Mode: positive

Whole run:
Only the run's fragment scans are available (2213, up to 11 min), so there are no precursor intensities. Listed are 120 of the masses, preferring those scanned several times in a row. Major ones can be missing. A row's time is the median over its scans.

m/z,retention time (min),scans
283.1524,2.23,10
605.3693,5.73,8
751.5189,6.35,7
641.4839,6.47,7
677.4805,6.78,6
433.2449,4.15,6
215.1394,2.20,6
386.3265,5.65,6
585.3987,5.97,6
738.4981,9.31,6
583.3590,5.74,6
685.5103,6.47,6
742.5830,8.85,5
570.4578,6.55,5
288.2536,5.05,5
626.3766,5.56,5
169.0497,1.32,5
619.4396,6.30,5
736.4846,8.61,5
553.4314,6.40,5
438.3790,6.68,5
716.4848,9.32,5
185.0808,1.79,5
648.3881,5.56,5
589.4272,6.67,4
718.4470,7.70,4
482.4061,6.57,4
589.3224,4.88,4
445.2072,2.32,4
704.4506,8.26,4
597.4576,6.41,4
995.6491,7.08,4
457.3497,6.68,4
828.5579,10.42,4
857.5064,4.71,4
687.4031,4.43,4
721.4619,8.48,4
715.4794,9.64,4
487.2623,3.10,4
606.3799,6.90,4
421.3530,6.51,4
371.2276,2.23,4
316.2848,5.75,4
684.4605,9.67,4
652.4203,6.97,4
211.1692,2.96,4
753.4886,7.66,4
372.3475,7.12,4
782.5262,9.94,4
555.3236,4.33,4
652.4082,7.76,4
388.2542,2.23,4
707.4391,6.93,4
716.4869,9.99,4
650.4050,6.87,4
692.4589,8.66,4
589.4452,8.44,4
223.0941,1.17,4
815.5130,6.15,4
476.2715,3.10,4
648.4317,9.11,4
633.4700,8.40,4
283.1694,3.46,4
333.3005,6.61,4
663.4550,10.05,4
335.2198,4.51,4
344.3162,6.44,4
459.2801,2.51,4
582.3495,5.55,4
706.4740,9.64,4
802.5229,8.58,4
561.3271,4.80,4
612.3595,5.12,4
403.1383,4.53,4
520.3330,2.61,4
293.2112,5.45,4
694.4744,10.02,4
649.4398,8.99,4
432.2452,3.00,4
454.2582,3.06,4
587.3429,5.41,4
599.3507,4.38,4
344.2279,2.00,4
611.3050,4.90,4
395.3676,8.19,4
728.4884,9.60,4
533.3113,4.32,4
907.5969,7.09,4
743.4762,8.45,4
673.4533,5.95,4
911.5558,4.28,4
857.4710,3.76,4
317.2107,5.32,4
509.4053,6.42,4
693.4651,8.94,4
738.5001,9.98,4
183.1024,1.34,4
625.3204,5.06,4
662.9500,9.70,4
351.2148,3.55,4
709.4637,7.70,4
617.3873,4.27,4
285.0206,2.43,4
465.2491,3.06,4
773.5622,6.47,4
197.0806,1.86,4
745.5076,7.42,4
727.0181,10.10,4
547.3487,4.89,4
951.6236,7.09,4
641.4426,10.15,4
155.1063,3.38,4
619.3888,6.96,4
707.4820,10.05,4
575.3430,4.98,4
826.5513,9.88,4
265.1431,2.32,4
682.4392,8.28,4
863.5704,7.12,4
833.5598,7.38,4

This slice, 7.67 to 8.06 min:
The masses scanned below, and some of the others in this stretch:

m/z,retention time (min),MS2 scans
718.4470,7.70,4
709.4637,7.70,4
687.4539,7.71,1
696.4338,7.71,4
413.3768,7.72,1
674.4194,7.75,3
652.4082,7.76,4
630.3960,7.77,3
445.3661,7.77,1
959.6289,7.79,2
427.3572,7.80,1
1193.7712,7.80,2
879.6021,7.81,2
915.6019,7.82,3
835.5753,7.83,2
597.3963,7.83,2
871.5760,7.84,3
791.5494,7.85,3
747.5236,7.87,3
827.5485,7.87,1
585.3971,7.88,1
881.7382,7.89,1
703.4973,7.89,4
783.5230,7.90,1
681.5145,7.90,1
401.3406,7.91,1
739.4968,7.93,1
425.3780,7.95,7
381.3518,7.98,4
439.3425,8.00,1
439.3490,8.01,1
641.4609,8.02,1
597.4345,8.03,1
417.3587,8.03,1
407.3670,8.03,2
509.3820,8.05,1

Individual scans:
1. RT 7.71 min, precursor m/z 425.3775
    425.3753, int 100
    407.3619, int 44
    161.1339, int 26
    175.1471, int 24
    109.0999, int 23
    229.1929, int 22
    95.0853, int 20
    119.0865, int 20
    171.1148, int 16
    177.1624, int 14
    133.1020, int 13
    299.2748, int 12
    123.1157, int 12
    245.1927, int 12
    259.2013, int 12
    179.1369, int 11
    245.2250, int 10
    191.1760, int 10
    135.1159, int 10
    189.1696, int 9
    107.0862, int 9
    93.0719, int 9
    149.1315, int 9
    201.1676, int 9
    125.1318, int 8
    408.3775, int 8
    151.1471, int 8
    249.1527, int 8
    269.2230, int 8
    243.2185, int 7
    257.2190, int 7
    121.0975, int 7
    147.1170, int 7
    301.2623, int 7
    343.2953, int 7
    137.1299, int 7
The ion is C30H49O+.

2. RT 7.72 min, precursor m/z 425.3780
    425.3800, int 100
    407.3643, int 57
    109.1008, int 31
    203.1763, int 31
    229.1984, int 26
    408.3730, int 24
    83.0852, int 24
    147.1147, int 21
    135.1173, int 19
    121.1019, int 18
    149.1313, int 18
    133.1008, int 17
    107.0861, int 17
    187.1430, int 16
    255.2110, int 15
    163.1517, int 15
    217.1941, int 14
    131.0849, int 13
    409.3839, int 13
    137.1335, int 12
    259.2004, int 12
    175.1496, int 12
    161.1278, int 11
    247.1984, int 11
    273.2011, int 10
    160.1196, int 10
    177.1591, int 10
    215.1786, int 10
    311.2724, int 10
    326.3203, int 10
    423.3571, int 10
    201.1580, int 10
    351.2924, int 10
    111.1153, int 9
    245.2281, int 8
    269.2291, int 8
Small ions: 135.1173 C10H15+, 133.1008 C10H13+, 131.0849 C10H11+, 109.1008 C8H13+, 83.0852 C6H11+. No confident formula. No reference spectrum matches.

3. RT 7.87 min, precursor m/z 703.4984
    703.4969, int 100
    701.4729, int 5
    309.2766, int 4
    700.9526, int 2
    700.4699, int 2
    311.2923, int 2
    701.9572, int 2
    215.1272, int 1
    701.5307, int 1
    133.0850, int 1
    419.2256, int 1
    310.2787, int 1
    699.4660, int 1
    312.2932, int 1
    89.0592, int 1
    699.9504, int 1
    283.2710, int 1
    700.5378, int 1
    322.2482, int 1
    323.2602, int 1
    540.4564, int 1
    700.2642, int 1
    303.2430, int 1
Ion formula probably C36H72NaO11+. This scan alone may not settle the call.

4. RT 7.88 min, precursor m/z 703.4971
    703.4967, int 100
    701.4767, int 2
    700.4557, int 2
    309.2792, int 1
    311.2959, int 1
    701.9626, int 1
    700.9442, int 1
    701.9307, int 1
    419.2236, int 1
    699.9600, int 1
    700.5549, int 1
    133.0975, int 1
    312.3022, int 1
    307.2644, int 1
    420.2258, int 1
Ion formula probably C36H72NaO11+. This scan alone may not settle the call.

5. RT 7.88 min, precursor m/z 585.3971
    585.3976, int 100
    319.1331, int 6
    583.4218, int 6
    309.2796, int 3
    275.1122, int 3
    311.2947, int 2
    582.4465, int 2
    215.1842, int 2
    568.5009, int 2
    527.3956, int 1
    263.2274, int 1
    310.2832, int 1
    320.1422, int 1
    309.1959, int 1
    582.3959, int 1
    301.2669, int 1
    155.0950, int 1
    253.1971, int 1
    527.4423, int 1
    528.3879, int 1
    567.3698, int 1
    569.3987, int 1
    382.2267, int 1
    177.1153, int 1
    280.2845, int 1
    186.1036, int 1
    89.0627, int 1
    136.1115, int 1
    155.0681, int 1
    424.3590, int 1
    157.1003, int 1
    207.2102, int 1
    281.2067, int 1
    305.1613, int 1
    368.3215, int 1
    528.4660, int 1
Small ions: 157.1003 C12H13+, 136.1115 C9H14N+. No confident formula. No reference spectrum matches.

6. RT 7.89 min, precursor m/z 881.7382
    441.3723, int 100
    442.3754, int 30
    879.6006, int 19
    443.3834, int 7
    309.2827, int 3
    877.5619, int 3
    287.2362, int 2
Ion formula probably C60H97O4+. Confidence 0.79. Likely class: Prenol lipids.
Fragment ions: m/z 441.3723 C30H49O2+

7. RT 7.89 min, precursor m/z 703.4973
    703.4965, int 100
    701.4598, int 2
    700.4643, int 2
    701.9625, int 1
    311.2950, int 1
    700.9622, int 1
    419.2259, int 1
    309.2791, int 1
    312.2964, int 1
Ion formula probably C36H72NaO11+.

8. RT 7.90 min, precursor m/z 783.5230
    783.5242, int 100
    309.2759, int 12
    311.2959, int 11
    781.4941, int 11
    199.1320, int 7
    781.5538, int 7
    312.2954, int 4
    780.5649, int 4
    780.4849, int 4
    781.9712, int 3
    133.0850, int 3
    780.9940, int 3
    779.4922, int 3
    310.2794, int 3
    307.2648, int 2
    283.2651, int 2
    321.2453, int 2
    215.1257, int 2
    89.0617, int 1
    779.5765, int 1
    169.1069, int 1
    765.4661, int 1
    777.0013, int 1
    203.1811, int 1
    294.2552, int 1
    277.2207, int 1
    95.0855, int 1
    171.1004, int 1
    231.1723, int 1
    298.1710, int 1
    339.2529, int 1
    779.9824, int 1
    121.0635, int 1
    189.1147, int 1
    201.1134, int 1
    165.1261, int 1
Small ions: 95.0855 C7H11+. No confident formula. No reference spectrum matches.

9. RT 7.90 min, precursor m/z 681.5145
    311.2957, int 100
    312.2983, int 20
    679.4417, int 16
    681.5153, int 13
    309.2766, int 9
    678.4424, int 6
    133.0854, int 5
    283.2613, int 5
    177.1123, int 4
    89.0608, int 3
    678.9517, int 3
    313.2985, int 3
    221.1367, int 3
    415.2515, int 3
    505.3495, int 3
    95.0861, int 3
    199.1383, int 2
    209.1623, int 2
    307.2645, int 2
Ion formula probably C36H73O11+. This scan alone may not settle the call.

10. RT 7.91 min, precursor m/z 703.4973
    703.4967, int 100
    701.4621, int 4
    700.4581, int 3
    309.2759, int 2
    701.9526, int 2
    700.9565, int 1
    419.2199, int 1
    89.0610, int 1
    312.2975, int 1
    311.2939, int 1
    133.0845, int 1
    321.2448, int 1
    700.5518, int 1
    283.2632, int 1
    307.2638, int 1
Ion formula probably C36H72NaO11+. This scan alone may not settle the call.

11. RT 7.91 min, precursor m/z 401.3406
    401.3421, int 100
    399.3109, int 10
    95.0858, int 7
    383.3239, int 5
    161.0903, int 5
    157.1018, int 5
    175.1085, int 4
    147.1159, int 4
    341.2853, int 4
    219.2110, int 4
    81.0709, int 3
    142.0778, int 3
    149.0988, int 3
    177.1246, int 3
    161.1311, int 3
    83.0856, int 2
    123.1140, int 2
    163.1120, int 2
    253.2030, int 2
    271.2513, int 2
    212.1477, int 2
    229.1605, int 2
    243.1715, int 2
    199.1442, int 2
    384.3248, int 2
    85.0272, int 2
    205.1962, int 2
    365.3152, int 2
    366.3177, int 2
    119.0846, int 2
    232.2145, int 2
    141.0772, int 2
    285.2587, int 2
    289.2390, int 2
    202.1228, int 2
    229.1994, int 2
Ion formula probably C27H45O2+.

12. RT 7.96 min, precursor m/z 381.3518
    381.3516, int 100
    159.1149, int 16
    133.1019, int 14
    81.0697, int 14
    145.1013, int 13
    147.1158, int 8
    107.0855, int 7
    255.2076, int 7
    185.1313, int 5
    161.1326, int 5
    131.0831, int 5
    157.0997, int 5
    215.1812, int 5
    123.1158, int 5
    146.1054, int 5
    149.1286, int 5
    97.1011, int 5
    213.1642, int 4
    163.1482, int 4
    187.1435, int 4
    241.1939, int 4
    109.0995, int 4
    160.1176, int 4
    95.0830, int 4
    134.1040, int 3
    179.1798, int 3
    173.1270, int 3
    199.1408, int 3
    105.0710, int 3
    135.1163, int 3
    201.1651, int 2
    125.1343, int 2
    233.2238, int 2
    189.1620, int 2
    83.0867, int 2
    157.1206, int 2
Ion formula probably C28H45+.

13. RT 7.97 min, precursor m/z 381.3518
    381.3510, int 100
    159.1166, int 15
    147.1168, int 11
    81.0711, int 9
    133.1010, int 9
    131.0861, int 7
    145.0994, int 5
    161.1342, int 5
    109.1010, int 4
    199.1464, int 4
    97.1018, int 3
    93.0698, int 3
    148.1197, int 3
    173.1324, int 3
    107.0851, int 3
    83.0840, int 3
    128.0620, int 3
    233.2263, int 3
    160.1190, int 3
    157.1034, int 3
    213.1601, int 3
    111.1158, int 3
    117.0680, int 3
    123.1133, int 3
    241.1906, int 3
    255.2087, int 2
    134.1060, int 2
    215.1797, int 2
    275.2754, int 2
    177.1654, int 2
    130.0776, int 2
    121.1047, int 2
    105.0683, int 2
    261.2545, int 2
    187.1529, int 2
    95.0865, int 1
Ion formula probably C28H45+. Confidence 0.67.
Fragment ions: m/z 381.3510 C28H45+ (precursor); m/z 233.2263 C17H29+; m/z 215.1797 C16H23+; m/z 173.1324 C13H17+; m/z 159.1166 C12H15+; m/z 147.1168 C11H15+; m/z 133.1010 C10H13+; m/z 131.0861 C10H11+; m/z 130.0776 C10H10+•; m/z 128.0620 C10H8+•; m/z 111.1158 C8H15+; m/z 109.1010 C8H13+; m/z 107.0851 C8H11+; m/z 97.1018 C7H13+; m/z 93.0698 C7H9+

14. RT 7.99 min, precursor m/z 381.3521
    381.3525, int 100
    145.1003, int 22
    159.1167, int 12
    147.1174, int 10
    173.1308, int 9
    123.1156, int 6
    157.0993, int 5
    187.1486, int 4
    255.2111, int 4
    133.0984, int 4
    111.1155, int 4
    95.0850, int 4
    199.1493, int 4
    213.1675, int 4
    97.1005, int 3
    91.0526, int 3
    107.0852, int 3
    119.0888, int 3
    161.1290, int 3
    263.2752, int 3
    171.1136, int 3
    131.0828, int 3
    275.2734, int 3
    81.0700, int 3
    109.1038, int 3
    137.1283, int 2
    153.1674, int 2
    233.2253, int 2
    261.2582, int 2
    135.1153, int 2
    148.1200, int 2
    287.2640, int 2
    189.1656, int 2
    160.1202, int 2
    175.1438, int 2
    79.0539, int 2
The ion is C28H45+. This scan alone may not settle the call. Confidence 0.90.
Fragment ions: m/z 381.3525 C28H45+ (precursor); m/z 275.2734 C20H35+; m/z 261.2582 C19H33+; m/z 255.2111 C19H27+; m/z 233.2253 C17H29+; m/z 187.1486 C14H19+; m/z 159.1167 C12H15+; m/z 147.1174 C11H15+; m/z 145.1003 C11H13+; m/z 107.0852 C8H11+; m/z 97.1005 C7H13+; m/z 95.0850 C7H11+; m/z 81.0700 C6H9+; m/z 79.0539 C6H7+

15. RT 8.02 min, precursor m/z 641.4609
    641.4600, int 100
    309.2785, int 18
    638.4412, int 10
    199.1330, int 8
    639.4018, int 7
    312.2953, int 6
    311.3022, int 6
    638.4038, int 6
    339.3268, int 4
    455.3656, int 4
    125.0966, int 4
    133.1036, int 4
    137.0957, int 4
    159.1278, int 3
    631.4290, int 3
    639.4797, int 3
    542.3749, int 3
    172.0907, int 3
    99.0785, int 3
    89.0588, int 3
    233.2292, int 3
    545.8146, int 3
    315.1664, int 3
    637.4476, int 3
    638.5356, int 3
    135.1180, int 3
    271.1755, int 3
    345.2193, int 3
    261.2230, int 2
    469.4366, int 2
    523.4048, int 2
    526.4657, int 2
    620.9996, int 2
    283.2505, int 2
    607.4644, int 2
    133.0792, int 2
Small ions: 137.0957 C9H13O+, 125.0966 C8H13O+. No confident formula. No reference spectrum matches.

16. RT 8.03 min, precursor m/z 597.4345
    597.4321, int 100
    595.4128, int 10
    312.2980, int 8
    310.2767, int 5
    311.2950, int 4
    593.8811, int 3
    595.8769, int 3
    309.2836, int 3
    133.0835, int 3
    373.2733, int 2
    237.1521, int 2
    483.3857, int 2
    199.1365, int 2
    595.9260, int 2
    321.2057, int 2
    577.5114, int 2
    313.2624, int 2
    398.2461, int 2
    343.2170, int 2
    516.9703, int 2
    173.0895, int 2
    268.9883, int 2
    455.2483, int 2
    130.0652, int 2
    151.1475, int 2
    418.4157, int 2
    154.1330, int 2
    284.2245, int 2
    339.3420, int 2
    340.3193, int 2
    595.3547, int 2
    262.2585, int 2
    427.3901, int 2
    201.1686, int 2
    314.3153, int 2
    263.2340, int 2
Small ions: 154.1330 C8H16N3+, 151.1475 C11H19+, 130.0652 C9H8N+. No confident formula. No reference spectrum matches.

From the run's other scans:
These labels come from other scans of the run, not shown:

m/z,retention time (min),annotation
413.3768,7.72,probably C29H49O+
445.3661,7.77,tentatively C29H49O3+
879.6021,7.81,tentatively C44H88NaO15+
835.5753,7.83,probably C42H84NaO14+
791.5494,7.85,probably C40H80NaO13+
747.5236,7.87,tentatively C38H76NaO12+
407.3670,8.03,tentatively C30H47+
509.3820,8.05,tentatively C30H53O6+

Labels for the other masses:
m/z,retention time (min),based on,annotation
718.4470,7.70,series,"probably a PEG-type polymer or detergent, in a series with steps of C2H4O"
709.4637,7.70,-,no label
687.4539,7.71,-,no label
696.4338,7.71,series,"probably a PEG-type polymer or detergent, in a series with steps of C2H4O"
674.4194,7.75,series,"probably a PEG-type polymer or detergent, in a series with steps of C2H4O"
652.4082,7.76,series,"probably a PEG-type polymer or detergent, in a series with steps of C2H4O"
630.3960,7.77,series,"probably a PEG-type polymer or detergent, in a series with steps of C2H4O"
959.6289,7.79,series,"probably a PEG-type polymer or detergent, in a series with steps of C2H4O"
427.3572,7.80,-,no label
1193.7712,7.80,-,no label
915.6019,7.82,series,"probably a PEG-type polymer or detergent, in a series with steps of C2H4O"
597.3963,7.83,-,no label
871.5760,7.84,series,"probably a PEG-type polymer or detergent, in a series with steps of C2H4O"
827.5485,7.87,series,"probably a PEG-type polymer or detergent, in a series with steps of C2H4O"
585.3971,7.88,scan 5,no label
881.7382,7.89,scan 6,tentatively C60H97O4+
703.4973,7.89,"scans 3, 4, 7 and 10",tentatively C36H72NaO11+
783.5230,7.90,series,"probably a PEG-type polymer or detergent, in a series with steps of C2H4O"
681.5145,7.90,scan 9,tentatively C36H73O11+
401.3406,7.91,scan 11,tentatively C27H45O2+
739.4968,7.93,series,"probably a PEG-type polymer or detergent, in a series with steps of C2H4O"
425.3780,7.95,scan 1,probably C30H49O+
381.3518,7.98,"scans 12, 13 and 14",tentatively C28H45+
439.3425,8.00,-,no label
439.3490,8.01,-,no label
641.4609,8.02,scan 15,no label
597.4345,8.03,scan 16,no label
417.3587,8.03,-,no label